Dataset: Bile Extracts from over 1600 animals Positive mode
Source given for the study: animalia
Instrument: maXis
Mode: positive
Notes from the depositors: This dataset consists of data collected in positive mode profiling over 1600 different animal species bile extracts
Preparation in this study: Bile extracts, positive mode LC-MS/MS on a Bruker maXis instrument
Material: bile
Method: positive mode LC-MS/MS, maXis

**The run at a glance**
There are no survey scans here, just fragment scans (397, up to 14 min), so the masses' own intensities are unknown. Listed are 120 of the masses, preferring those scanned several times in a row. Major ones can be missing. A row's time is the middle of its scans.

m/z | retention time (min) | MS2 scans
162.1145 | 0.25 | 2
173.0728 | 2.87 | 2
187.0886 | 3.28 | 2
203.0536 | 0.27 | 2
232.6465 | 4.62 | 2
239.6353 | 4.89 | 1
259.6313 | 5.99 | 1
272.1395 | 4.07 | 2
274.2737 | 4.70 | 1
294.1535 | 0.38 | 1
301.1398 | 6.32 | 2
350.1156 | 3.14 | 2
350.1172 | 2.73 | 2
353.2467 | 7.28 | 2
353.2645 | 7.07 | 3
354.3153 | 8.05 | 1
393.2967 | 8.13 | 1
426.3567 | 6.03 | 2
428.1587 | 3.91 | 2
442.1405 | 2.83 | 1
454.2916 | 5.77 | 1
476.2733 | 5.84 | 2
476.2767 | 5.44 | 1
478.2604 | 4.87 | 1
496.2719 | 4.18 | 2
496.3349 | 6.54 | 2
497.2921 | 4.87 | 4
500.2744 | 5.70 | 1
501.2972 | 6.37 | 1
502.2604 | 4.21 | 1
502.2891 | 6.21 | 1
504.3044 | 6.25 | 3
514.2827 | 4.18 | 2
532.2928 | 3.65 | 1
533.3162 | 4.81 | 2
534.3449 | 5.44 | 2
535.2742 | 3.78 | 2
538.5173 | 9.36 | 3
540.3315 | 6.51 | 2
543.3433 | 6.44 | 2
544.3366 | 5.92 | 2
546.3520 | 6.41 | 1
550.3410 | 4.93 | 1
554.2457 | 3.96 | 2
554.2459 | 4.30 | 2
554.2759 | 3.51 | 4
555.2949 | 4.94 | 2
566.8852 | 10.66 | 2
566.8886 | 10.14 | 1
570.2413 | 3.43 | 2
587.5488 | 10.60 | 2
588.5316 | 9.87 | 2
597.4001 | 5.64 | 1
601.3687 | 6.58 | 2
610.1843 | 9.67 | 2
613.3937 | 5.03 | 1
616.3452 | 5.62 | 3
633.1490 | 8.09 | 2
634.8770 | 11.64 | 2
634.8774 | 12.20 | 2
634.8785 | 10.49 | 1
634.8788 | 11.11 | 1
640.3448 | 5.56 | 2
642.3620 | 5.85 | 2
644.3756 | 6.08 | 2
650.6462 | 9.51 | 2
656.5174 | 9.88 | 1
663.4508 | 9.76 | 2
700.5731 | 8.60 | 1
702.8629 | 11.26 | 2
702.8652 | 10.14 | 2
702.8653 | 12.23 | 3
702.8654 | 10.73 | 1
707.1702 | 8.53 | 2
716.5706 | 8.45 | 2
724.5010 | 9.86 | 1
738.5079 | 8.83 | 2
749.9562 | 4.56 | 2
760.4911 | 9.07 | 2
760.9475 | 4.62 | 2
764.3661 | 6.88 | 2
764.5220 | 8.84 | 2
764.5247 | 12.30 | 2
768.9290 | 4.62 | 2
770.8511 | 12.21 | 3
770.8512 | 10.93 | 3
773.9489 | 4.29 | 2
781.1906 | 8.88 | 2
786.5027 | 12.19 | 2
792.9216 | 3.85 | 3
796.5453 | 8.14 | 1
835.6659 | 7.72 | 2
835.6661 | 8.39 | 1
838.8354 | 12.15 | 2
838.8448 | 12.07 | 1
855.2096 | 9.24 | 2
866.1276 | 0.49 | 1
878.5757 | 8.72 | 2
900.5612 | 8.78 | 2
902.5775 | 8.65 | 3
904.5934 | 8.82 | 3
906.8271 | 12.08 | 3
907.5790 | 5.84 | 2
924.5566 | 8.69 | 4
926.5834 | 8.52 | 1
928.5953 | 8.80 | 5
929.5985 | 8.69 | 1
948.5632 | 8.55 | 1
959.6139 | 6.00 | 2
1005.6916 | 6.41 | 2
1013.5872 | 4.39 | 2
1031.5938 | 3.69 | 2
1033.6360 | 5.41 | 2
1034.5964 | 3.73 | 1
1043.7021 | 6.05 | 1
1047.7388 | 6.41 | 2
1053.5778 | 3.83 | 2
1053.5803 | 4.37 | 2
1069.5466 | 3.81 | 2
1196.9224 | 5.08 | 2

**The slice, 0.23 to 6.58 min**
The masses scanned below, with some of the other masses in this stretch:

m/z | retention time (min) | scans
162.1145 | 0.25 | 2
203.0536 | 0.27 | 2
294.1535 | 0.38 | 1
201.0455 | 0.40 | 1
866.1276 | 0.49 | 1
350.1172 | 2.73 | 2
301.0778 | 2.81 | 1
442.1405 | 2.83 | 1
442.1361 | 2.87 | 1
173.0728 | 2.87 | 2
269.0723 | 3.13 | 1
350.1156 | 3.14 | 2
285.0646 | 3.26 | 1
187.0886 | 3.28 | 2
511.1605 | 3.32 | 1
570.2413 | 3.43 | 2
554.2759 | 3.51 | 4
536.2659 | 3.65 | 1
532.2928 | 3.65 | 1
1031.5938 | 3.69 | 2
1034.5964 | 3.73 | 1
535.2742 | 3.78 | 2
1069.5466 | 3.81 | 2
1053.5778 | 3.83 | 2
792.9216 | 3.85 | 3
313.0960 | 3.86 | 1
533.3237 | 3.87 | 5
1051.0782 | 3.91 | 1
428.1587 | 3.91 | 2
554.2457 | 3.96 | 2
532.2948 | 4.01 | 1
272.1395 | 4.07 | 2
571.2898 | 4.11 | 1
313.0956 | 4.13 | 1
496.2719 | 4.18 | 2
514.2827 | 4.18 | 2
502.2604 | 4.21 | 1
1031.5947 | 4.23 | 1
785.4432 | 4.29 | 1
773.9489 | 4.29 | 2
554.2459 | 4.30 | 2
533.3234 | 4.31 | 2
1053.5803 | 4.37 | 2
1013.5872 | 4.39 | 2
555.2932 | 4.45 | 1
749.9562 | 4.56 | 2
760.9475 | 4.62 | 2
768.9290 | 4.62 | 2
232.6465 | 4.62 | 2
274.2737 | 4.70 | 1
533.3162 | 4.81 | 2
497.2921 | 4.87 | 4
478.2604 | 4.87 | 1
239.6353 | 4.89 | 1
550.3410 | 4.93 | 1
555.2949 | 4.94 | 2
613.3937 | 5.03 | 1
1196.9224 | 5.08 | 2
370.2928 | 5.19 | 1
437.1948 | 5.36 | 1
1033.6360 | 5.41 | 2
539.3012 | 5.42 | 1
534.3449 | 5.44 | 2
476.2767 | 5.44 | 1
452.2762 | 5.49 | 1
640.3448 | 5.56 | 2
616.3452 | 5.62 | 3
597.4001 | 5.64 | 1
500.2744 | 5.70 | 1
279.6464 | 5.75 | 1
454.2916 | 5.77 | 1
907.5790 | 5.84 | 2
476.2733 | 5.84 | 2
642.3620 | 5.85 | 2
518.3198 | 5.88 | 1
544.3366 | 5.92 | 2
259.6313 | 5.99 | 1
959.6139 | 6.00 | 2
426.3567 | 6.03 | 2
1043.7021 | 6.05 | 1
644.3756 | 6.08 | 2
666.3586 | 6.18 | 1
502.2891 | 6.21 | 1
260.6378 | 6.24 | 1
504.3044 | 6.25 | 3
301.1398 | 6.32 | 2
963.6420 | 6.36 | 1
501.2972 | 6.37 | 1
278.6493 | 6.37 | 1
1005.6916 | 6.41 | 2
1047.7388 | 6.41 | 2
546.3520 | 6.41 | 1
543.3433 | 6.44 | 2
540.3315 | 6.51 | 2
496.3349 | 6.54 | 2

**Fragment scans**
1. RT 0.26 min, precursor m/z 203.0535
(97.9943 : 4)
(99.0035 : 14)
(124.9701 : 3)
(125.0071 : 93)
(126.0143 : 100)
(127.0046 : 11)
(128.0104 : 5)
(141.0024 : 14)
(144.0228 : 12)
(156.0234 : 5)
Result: Losses from the precursor: C6H6 to 125.0071. Tentative formulas, best first: C8H11O6+, score 0.38. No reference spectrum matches.

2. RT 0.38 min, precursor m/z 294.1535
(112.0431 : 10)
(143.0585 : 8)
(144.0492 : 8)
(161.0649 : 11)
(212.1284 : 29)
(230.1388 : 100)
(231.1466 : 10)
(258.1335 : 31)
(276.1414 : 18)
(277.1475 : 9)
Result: Likely formula C12H23NO7 ([M+H]+, ion C12H24NO7+). Confidence 0.94. Class: Carboxylic acids and derivatives.
Assigned peaks: 212.1284 C11H18NO3+ | 230.1388 C11H20NO4+ (loss of CH2O2 + H2O) | 258.1335 C12H20NO5+ (loss of 2 H2O) | 276.1414 C12H22NO6+ (loss of H2O)

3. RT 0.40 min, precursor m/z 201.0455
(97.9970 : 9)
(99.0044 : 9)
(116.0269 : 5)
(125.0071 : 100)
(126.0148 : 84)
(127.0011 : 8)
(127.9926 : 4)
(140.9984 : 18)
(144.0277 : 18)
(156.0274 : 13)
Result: Likely formula C6H8N4O2S ([M+H]+, ion C6H9N4O2S+). Some main peaks are unassigned, so the spectrum may be mixed.

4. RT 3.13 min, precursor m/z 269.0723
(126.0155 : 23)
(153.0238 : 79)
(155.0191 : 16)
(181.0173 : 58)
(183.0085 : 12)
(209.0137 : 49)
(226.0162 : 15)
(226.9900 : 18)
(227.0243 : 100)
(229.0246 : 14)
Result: Losses from the precursor: C3H6 to 227.0243. Formula: undetermined. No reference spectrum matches.

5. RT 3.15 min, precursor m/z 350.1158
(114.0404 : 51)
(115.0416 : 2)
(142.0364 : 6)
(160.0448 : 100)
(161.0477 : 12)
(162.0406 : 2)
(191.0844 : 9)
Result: Likely formula C16H19N3O4S ([M+H]+, ion C16H20N3O4S+). Confidence 1.00.
Assigned peaks: 160.0448 C6H10NO2S+ (loss of C10H10N2O2)

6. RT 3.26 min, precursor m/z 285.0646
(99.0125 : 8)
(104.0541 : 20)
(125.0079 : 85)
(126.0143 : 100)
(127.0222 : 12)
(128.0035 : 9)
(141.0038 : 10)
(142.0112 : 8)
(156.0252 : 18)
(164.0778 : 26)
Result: Tentative formulas, best first: C10H13N4O4S+, score 0.46; C6H19N2NaO5PS+, score 0.09. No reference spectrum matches.

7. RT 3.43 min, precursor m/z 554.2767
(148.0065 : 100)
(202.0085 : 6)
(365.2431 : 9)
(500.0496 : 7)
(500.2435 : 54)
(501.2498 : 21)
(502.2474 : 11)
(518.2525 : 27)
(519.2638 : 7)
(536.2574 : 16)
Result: Likely formula C26H45NO8S ([M+Na]+, ion C26H45NNaO8S+). Confidence 0.91. Class: Steroids and steroid derivatives.
Assigned peaks: 148.0065 C4H6NO3S+
Structure candidates for C26H45NO8S [M+Na]+, most likely first: CC(CC(O)C(=O)NCCS(=O)(=O)O)C1CCC2C3C(O)CC4CC(O)CCC4(C)C3CC(O)C12C (0.39) | CC(CC(O)C(=O)NCCS(=O)(=O)O)C1CC(O)C2C3C(O)CC4CC(O)CCC4(C)C3CCC12C (0.05) | not listed (0.56)

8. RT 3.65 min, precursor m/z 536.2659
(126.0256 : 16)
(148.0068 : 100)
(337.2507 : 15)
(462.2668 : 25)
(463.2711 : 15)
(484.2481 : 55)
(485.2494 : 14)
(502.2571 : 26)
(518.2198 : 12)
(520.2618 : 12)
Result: Ion formula C26H43NNaO7S+; adduct and structure open. Confidence 0.91. Class: Steroids and steroid derivatives.
Assigned peaks: 148.0068 C4H6NO3S+

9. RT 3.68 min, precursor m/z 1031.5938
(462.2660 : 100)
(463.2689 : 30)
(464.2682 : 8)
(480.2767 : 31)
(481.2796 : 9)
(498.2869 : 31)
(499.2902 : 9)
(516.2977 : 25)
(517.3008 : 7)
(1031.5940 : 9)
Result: Ion formula C52H91N2O14S2+; adduct and structure open. Confidence 1.00. Class: Steroids and steroid derivatives.

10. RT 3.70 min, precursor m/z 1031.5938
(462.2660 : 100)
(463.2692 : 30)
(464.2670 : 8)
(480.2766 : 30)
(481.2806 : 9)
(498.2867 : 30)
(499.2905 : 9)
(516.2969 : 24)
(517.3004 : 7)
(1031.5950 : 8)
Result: Ion formula C52H91N2O14S2+; adduct and structure open. Confidence 1.00. Class: Steroids and steroid derivatives.

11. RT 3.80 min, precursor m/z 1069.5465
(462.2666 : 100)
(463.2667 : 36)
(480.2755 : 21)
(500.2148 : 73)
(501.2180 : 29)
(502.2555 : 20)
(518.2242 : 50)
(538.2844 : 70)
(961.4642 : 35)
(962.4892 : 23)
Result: Ion formula C52H90KN2O14S2+; adduct and structure open. Another ion of the same compound would help confirm this. Confidence 0.97.
Assigned peaks: 962.4892 C49H81KNO11S2+ (loss of C3H9NO3)

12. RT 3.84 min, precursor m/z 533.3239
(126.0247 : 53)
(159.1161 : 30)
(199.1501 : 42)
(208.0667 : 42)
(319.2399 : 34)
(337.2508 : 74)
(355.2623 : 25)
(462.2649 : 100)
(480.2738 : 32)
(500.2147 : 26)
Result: Formula C26H45NO7S, ion [M+NH4]+. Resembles Taurocholic acid (CC(CCC(=O)NCCS(=O)(=O)O)C1CCC2C3C(O)CC4CC(O)CCC4(C)C3CC(O)C12C) but not peak for peak; possibly an isomer.
Assigned peaks: 159.1161 C12H15+ | 462.2649 C26H40NO4S+ | 480.2738 C26H42NO5S+ (loss of 2 H2O + NH3)

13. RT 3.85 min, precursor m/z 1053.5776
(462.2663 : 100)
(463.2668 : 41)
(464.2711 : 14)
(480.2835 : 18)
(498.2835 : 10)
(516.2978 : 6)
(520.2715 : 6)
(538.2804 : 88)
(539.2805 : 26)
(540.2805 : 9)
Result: Ion formula C52H90N2NaO14S2+; adduct and structure open. Confidence 1.00. Class: Steroids and steroid derivatives.

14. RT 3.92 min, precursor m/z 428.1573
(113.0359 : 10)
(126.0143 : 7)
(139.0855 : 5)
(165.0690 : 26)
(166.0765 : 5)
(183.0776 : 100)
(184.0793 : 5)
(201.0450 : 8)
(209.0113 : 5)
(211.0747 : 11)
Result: Formula: undetermined. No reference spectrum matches.

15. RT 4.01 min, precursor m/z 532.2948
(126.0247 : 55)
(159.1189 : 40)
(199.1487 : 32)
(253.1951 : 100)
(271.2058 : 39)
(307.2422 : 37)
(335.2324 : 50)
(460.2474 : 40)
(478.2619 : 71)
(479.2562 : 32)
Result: Likely formula C26H45NO8S ([M+H]+, ion C26H46NO8S+). Confidence 0.94. Class: Steroids and steroid derivatives.
Assigned peaks: 199.1487 C15H19+ | 253.1951 C19H25+ | 271.2058 C19H27O+ | 307.2422 C23H31+ | 460.2474 C26H38NO4S+ | 478.2619 C26H40NO5S+ (loss of 3 H2O)

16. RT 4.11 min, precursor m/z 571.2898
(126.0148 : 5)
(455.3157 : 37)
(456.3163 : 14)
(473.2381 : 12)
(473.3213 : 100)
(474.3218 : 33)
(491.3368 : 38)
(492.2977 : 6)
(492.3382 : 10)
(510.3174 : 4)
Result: Likely formula C27H48O9S ([M+Na]+, ion C27H48NaO9S+). Confidence 0.93. Class: Steroids and steroid derivatives.
Assigned peaks: 473.3213 C27H46NaO5+ (loss of H2O4S) | 491.3368 C27H48NaO6+ (loss of SO3)

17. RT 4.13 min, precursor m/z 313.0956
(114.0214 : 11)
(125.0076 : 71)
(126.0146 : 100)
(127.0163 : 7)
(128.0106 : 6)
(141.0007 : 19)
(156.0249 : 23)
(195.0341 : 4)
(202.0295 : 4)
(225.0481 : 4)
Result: Tentative formulas, best first: C12H17N4O4S+, score 0.16. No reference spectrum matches.

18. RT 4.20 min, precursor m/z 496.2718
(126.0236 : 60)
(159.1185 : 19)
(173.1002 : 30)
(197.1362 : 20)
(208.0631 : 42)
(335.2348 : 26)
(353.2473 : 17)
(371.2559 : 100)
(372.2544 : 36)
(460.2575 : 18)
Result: Best ion formula, uncertain: C26H42NO6S+. Confidence 0.90. Class: Steroids and steroid derivatives.
Assigned peaks: 126.0236 C2H8NO3S+ | 159.1185 C12H15+ | 173.1002 C9H17OS+ | 197.1362 C12H21S+ | 335.2348 C24H31O+ | 371.2559 C24H35O3+ (loss of C2H7NO3S) | 460.2575 C26H38NO4S+ (loss of 2 H2O)

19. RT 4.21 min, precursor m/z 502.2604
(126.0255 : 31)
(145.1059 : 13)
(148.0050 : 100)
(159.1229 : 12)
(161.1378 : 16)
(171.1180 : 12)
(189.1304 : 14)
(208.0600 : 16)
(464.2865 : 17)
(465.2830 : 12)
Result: Ion formula C26H41NNaO5S+; adduct and structure open. Another ion of the same compound would help confirm this. Confidence 0.96.
Assigned peaks: 145.1059 C8H17S+ | 161.1378 C9H21S+ | 171.1180 C13H15+ | 189.1304 C10H21OS+

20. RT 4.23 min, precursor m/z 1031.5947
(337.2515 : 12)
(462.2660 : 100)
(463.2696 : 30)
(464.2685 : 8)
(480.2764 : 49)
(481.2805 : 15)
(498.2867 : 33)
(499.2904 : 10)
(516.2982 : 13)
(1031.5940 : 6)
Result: Ion formula C52H91N2O14S2+; adduct and structure open. Confidence 1.00. Class: Steroids and steroid derivatives.

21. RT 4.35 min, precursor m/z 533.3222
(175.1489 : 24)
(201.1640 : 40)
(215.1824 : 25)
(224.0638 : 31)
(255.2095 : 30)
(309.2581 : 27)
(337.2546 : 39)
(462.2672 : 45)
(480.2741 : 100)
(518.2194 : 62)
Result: Tentatively CC(CC(O)C(=O)NCCS(=O)(=O)O)C1CCC2C3C(O)CC4CC(O)CCC4(C)C3CCC12C (C26H45NO7S, [M+NH4]+). Confidence 0.57. Class: Steroids and steroid derivatives.
Assigned peaks: 175.1489 C13H19+ | 201.1640 C15H21+ | 215.1824 C13H27S+ | 462.2672 C26H40NO4S+ | 480.2741 C26H42NO5S+ (loss of 2 H2O + NH3)
Structure candidates for C26H45NO7S [M+NH4]+, most likely first: CC(CC(O)C(=O)NCCS(=O)(=O)O)C1CCC2C3C(O)CC4CC(O)CCC4(C)C3CCC12C (0.57) | CC(O)(CCC(=O)NCCS(=O)(=O)O)C1CCC2C3C(O)CC4CC(O)CCC4(C)C3CCC21C (in silico) (0.03) | not listed (0.40)

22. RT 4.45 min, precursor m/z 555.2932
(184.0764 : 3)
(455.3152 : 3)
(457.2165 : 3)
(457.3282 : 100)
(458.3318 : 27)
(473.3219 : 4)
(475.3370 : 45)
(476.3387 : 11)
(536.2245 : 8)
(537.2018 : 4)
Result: Likely formula C27H48O8S ([M+Na]+, ion C27H48NaO8S+). Confidence 0.92.
Assigned peaks: 457.3282 C27H46NaO4+ (loss of H2O4S) | 475.3370 C27H48NaO5+ (loss of SO3)
Structure candidates for C27H48O8S [M+Na]+, most likely first: CC(CO)C(CCC(C)C1CCC2C3C(O)CC4CC(O)CCC4(C)C3CC(O)C12C)OS(=O)(=O)O (in silico) (0.07) | CC(CCCC(CO)CO)C1CCC2C3C(O)CC4CC(OS(=O)(=O)O)CCC4(C)C3CC(O)C12C (0.03) | not listed (0.90)

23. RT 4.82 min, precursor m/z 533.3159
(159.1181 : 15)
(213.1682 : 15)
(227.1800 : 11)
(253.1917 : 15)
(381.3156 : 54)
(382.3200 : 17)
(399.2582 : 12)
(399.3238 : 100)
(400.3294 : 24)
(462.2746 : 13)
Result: Level 3: C27H48O8S | [M+H]+ | CC(CCCC(C)(O)COS(=O)(=O)O)C1CCC2C3C(O)CC4CC(O)CCC4(C)C3CC(O)C12C or isomer.
Assigned peaks: 159.1181 C12H15+ | 213.1682 C13H25S+ | 227.1800 C17H23+ | 381.3156 C24H45OS+ (loss of C3H4O7)

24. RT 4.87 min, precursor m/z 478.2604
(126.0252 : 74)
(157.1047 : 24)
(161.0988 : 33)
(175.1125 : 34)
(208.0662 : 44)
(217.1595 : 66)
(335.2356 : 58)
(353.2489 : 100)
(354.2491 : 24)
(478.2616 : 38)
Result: Likely formula C26H39NO5S ([M+H]+, ion C26H40NO5S+). Confidence 0.91. Class: Steroids and steroid derivatives.
Assigned peaks: 157.1047 C9H17S+ | 161.0988 C8H17OS+ | 175.1125 C12H15O+ | 208.0662 C7H14NO4S+ | 217.1595 C15H21O+ | 335.2356 C24H31O+ | 354.2491 C20H36NO2S+ (loss of C6H4O3) | 478.2616 precursor
Structure candidates, most likely first: CC(CCC(=O)NCCS(=O)(=O)O)C1CCC2C3C=CC4=CC(=O)CCC4(C)C3CCC12C as [M+H]+ (in silico) (0.17) | CC(CCC(=O)NCCS(=O)(=O)O)C1CCC2C3C(O)CC4=CC(=O)CCC4(C)C3CCC12C as [M+H-H2O]+ (0.06) | not listed (0.77)

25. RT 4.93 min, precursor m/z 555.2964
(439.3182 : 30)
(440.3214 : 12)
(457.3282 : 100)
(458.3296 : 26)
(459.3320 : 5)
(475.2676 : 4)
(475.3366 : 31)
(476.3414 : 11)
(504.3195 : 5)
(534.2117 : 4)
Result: Likely formula C27H48O8S ([M+Na]+, ion C27H48NaO8S+). Confidence 0.93.
Assigned peaks: 439.3182 C24H48NaO3S+ (loss of C3O5) | 457.3282 C27H46NaO4+ (loss of H2O4S) | 475.3366 C27H48NaO5+ (loss of SO3)

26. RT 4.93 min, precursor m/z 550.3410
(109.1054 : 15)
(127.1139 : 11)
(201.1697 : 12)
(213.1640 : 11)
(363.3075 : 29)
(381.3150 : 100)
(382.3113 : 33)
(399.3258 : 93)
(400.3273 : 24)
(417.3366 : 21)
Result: Appears at about the same time as scan 25, and the two masses fit one molecule, C27H48O8S, as [M+Na]+ there and [M+NH4]+ here. So this ion is probably C27H52NO8S+.
Assigned peaks: 127.1139 C8H15O+ | 201.1697 C12H25S+ | 213.1640 C16H21+ | 381.3150 C24H45OS+ (loss of C3H7NO7) | 399.3258 C24H47O2S+ (loss of C3H5NO6) | 417.3366 C24H49O3S+ (loss of C3H3NO5)

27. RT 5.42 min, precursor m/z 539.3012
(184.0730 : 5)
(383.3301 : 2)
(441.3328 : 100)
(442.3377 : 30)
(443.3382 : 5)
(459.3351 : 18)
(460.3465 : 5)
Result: Likely formula C27H48O7S ([M+Na]+, ion C27H48NaO7S+). Confidence 0.95.
Assigned peaks: 441.3328 C27H46NaO3+ (loss of H2O4S)

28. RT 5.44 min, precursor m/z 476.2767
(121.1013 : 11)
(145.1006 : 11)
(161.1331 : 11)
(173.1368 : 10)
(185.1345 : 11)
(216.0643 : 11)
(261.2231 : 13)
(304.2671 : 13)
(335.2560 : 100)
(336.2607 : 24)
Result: [M+H]+ of LPE 18:3, C23H42NO7P (rule-based lipid annotation).
Assigned peaks: 121.1013 C9H13+ | 145.1006 C11H13+ | 161.1331 C12H17+ | 185.1345 C14H17+ | 261.2231 C18H29O+ | 304.2671 C20H34NO+ (loss of C3H9O6P) | 335.2560 C21H35O3+ (loss of C2H8NO4P)

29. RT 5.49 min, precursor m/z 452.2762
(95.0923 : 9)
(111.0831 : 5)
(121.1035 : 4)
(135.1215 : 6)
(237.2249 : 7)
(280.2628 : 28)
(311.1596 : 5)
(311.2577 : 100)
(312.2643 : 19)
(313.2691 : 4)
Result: LPE 16:1, C21H42NO7P, [M+H]+; lysophosphatidylethanolamine by its class-specific fragments.
Assigned peaks: 280.2628 C18H34NO+ (loss of C3H9O6P) | 311.1596 C13H28O6P+ (loss of C8H15NO) | 311.2577 C19H35O3+ (loss of C2H8NO4P)

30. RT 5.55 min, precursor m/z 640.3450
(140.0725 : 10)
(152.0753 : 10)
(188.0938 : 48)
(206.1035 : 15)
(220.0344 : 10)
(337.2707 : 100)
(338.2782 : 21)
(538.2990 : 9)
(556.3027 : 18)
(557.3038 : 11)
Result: Likely formula C29H54NO12P ([M+H]+, ion C29H55NO12P+). Confidence 0.96. Class: Glycerophospholipids.
Assigned peaks: 140.0725 C7H10NO2+ | 188.0938 C8H14NO4+ | 206.1035 C8H16NO5+ | 337.2707 C21H37O3+ | 556.3027 C28H47NO8P+ | 557.3038 C25H50O11P+ (loss of C4H5NO)
Structure candidates for C29H54NO12P [M+H]+, most likely first: CCCCCC=CCC=CCCCCCCCC(=O)OCC(O)COP(=O)(O)OCCNCC1(O)OCC(O)C(O)C1O (0.44) | CCCCCC=CCC=CCCCCCCCC(=O)OC(CO)COP(=O)(O)OCCNCC1(O)OCC(O)C(O)C1O (0.27) | Hexosyl LPE 18:2, CCCCCC=CCC=CCCCCCCCC(=O)OC(CO)COP(=O)(O)OCCNC1OC(CO)C(O)C(O)C1O (0.06) | not listed (0.23)

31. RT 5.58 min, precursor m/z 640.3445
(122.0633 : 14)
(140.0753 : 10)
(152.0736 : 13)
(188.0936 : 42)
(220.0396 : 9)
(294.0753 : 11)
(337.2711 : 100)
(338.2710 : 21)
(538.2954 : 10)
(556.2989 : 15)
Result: Likely formula C29H54NO12P ([M+H]+, ion C29H55NO12P+). Confidence 0.94. Class: Glycerophospholipids.
Assigned peaks: 188.0936 C8H14NO4+ | 337.2711 C21H37O3+ | 338.2710 C20H36NO3+ | 556.2989 C28H47NO8P+
Structure candidates for C29H54NO12P [M+H]+, most likely first: CCCCCC=CCC=CCCCCCCCC(=O)OCC(O)COP(=O)(O)OCCNCC1(O)OCC(O)C(O)C1O (0.44) | CCCCCC=CCC=CCCCCCCCC(=O)OC(CO)COP(=O)(O)OCCNCC1(O)OCC(O)C(O)C1O (0.27) | Hexosyl LPE 18:2, CCCCCC=CCC=CCCCCCCCC(=O)OC(CO)COP(=O)(O)OCCNC1OC(CO)C(O)C(O)C1O (0.06) | not listed (0.23)

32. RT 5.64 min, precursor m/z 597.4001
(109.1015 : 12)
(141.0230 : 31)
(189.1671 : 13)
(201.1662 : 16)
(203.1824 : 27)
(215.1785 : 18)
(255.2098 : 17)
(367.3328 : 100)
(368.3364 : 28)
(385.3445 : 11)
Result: Likely formula C33H56O9 ([M+H]+, ion C33H57O9+). Confidence 0.93. Class: Steroids and steroid derivatives.
Assigned peaks: 109.1015 C8H13+ | 201.1662 C15H21+ | 215.1785 C16H23+ | 255.2098 C19H27+ | 367.3328 C27H43+ | 385.3445 C27H45O+

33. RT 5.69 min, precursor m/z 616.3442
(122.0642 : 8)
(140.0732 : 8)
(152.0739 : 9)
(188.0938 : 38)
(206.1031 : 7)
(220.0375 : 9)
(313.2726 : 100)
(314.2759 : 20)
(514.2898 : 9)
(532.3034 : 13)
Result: Likely formula C27H54NO12P ([M+H]+, ion C27H55NO12P+). Confidence 0.91. Class: Glycerophospholipids.
Assigned peaks: 188.0938 C8H14NO4+ | 206.1031 C8H16NO5+ | 313.2726 C19H37O3+ | 532.3034 C26H47NO8P+
Structure candidates for C27H54NO12P [M+H]+, most likely first: CCCCCCCCCCCCCCCC(=O)OCC(O)COP(=O)(O)OCCNCC1(O)OCC(O)C(O)C1O (0.41) | CCCCCCCCCCCCCCCC(=O)OC(CO)COP(=O)(O)OCCNCC1(O)OCC(O)C(O)C1O (0.13) | not listed (0.46)

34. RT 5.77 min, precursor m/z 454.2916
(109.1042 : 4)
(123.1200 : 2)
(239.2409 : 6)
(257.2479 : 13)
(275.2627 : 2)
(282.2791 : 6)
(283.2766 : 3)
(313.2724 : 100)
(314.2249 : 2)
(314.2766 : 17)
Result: lysophosphatidylethanolamine; LPE 16:0; C21H44NO7P; [M+H]+.
Assigned peaks: 257.2479 C16H33O2+ (loss of C5H12NO5P) | 282.2791 C18H36NO+ (loss of C3H9O6P) | 313.2724 C19H37O3+ (loss of C2H8NO4P)

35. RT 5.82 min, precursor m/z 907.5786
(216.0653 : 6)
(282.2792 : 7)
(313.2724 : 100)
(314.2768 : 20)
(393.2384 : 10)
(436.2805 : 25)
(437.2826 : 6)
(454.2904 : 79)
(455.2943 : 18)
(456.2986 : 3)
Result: Comes out with scan 34, and together they fit one molecule, C21H44NO7P, as [M+H]+ there and [2M+H]+ here. That would make the ion C42H89N2O14P2+.
Assigned peaks: 282.2792 C18H36NO+ | 313.2724 C19H37O3+

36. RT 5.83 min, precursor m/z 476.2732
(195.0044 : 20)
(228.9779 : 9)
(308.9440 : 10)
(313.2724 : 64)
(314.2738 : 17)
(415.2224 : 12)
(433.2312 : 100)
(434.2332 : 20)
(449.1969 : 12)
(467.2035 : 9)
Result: Elutes with scan 34, and together they fit one molecule, C21H44NO7P, as [M+H]+ there and [M+Na]+ here. [M+Na]+ of C21H44NO7P. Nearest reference: LPE 16:0; the fit is partial. Class: lysophosphatidylethanolamine.
Assigned peaks: 313.2724 C19H37O3+ (loss of C2H7NNaO4P) | 415.2224 C19H37NaO6P+ (loss of C2H7NO) | 433.2312 C19H39NaO7P+ (loss of C2H5N)

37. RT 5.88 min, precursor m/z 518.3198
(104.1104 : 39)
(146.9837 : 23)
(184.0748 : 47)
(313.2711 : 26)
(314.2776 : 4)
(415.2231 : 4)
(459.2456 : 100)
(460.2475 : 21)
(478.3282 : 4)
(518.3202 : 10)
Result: Lipid LPC 16:0 (C24H50NO7P, [M+Na]+); chains and positions are not fixed. Confidence 0.96.
Assigned peaks: 313.2711 C19H37O3+ | 459.2456 C21H41NaO7P+ (loss of C3H9N) | 518.3202 precursor

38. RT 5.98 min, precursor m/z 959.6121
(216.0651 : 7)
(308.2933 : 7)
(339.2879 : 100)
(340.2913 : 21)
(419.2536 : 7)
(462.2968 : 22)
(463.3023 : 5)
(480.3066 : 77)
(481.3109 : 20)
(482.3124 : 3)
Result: Ion formula C46H93N2O14P2+; adduct and structure open. Confidence 0.97. Class: Glycerophospholipids.
Assigned peaks: 308.2933 C20H38NO+ | 339.2879 C21H39O3+

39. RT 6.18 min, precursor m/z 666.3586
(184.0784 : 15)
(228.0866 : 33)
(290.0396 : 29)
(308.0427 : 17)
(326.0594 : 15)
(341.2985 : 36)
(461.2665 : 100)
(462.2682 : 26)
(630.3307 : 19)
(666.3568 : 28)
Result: Likely formula C29H58NO12P ([M+Na]+, ion C29H58NNaO12P+). Confidence 0.93. Class: Glycerophospholipids.
Structure candidates for C29H58NO12P [M+Na]+, most likely first: CCCCCCCCCCCCCCCCCC(=O)OCC(O)COP(=O)(O)OCCNCC1(O)OCC(O)C(O)C1O (0.18) | CCCCCCCCCCCCCCCCCC(=O)OCC(O)COP(=O)(O)OCCNC1OC(CO)C(O)C(O)C1O (in silico) (0.13) | CCCCCCCCCCCCCCCCCC(=O)OC(CO)COP(=O)(O)OCCNCC1(O)OCC(O)C(O)C1O (0.06) | CCCCCCCCCCCCCCCCCC(=O)OCC(O)COP(=O)(O)OCCNC(C=O)C(O)C(O)C(O)CO (in silico) (0.03) | not listed (0.60)

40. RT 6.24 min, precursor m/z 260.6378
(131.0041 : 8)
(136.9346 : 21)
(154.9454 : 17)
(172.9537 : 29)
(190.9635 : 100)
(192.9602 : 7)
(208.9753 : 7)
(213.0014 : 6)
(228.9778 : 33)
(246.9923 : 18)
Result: Reads as inorganic or metal-containing ion. Confidence 0.80.

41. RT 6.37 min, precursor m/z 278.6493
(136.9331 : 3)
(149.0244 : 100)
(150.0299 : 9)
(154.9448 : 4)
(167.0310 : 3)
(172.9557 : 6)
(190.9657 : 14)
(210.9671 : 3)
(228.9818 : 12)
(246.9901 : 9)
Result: Reads as inorganic or metal-containing ion. A better scan would help confirm this. Confidence 0.75.

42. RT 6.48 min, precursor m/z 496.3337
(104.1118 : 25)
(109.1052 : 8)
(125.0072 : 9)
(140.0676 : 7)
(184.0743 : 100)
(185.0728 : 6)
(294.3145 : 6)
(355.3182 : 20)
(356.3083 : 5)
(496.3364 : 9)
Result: Best ion formula, uncertain: C24H51NO7P+. A better scan would help confirm this. Confidence 0.85.
Assigned peaks: 294.3145 C20H40N+ | 355.3182 C22H43O3+ (loss of C2H8NO4P) | 496.3364 precursor

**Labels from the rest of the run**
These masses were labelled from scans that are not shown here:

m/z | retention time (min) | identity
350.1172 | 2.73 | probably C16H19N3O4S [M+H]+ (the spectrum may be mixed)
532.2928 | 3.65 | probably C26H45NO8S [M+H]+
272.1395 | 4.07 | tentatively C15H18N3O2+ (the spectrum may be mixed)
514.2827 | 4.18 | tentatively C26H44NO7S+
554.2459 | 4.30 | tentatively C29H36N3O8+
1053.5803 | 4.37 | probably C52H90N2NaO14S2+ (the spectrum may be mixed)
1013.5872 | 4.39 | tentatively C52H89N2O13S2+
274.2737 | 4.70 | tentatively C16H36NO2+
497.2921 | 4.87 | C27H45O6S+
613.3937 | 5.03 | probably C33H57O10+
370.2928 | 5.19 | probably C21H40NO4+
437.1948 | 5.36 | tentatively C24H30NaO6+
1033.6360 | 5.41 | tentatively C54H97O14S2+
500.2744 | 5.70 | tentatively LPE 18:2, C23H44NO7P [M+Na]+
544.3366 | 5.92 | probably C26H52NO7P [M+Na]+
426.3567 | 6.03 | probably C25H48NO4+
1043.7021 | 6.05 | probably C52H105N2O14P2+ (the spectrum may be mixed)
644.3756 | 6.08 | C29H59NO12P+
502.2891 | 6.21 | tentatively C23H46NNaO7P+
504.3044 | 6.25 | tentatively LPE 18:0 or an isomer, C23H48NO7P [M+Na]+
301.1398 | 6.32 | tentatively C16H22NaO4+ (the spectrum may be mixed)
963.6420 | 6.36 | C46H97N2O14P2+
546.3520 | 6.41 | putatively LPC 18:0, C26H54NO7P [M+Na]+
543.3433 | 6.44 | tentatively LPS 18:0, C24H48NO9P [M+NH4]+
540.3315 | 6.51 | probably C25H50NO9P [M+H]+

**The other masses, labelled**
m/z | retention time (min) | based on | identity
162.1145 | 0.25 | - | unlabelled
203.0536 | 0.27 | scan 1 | unlabelled
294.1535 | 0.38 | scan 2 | probably C12H23NO7 [M+H]+
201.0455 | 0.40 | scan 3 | probably C6H8N4O2S [M+H]+ (the spectrum may be mixed)
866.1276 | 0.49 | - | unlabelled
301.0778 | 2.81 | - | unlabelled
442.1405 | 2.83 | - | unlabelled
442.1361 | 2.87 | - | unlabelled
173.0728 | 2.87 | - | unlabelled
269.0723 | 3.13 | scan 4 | unlabelled
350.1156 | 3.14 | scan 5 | probably C16H19N3O4S [M+H]+
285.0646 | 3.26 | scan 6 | unlabelled
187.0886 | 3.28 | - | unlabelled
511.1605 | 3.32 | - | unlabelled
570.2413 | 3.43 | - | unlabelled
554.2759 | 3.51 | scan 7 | probably C26H45NO8S [M+Na]+
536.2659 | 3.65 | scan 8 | C26H43NNaO7S+
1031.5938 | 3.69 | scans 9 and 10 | C52H91N2O14S2+
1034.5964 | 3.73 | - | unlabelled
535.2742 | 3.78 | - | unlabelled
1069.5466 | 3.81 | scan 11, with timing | probably [2M+K]+ of the molecule that gives 533.3237 (tentatively Taurocholic acid or an isomer)
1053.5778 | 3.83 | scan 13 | C52H90N2NaO14S2+
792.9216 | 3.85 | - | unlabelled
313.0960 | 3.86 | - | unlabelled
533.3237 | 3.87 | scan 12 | tentatively Taurocholic acid or an isomer, C26H45NO7S [M+NH4]+
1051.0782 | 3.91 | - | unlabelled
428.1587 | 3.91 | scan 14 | unlabelled
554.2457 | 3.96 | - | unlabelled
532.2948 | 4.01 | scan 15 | probably C26H45NO8S [M+H]+
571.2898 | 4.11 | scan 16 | probably C27H48O9S [M+Na]+
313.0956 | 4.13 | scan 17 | unlabelled
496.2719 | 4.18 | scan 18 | tentatively C26H42NO6S+
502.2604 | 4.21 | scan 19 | probably C26H41NNaO5S+
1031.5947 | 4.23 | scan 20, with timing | probably [2M+H]+ of the molecule that gives 533.3234 (C26H45NO7S)
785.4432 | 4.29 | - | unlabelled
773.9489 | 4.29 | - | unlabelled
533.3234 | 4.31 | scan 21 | tentatively CC(CC(O)C(=O)NCCS(=O)(=O)O)C1CCC2C3C(O)CC4CC(O)CCC4(C)C3CCC12C, C26H45NO7S [M+NH4]+
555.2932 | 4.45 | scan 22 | probably C27H48O8S [M+Na]+
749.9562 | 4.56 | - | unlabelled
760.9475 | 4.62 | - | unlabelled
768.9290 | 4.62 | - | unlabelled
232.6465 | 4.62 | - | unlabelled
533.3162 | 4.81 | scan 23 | tentatively CC(CCCC(C)(O)COS(=O)(=O)O)C1CCC2C3C(O)CC4CC(O)CCC4(C)C3CC(O)C12C or an isomer, C27H48O8S [M+H]+
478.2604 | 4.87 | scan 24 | probably C26H39NO5S [M+H]+
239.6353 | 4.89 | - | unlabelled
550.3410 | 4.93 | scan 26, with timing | probably [M+NH4]+ of the molecule that gives 555.2949 (C27H48O8S)
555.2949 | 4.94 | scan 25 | probably C27H48O8S [M+Na]+
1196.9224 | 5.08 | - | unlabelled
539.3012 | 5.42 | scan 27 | probably C27H48O7S [M+Na]+
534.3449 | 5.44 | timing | probably [M+NH4]+ of the molecule that gives 539.3012 (C27H48O7S)
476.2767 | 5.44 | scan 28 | LPE 18:3, C23H42NO7P [M+H]+
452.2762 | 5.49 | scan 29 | LPE 16:1, C21H42NO7P [M+H]+
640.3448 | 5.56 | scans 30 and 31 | probably C29H54NO12P [M+H]+
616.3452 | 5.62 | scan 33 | probably C27H54NO12P [M+H]+
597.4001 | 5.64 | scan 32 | probably C33H56O9 [M+H]+
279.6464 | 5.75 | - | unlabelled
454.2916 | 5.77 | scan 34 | LPE 16:0, C21H44NO7P [M+H]+
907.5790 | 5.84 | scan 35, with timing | probably [2M+H]+ of the molecule that gives 454.2916 (LPE 16:0)
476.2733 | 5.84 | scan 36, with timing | probably [M+Na]+ of the molecule that gives 454.2916 (LPE 16:0)
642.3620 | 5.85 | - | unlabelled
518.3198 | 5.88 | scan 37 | LPC 16:0, C24H50NO7P [M+Na]+
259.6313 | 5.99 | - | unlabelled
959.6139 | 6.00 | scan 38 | C46H93N2O14P2+
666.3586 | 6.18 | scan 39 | probably C29H58NO12P [M+Na]+
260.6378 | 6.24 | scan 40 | probably an inorganic or metal-containing ion
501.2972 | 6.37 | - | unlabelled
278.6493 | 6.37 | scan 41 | probably an inorganic or metal-containing ion
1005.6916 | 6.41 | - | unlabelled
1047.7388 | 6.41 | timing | probably [2M+H]+ of the molecule that gives 546.3520 (putatively LPC 18:0)
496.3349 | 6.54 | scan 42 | tentatively C24H51NO7P+

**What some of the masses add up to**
- At 3.87 min, 2 masses probably come from one molecule, tentatively Taurocholic acid or an isomer (C26H45NO7S): 533.3237 [M+NH4]+ and 1069.5466 [2M+K]+.
- At 4.31 min, 2 masses probably come from one molecule, tentatively CC(CC(O)C(=O)NCCS(=O)(=O)O)C1CCC2C3C(O)CC4CC(O)CCC4(C)C3CCC12C (C26H45NO7S): 533.3234 [M+NH4]+ and 1031.5947 [2M+H]+.
- At 4.94 min, 2 masses probably come from one molecule, C27H48O8S: 555.2949 [M+Na]+ and 550.3410 [M+NH4]+.
- At 5.42 min, 2 masses probably come from one molecule, C27H48O7S: 539.3012 [M+Na]+ and 534.3449 [M+NH4]+.
- At 5.77 min, 3 masses probably come from one molecule, LPE 16:0 (C21H44NO7P): 454.2916 [M+H]+, 476.2733 [M+Na]+ and 907.5790 [2M+H]+.
- At 6.41 min, 2 masses probably come from one molecule, putatively LPC 18:0 (C26H54NO7P): 546.3520 [M+Na]+ and 1047.7388 [2M+H]+.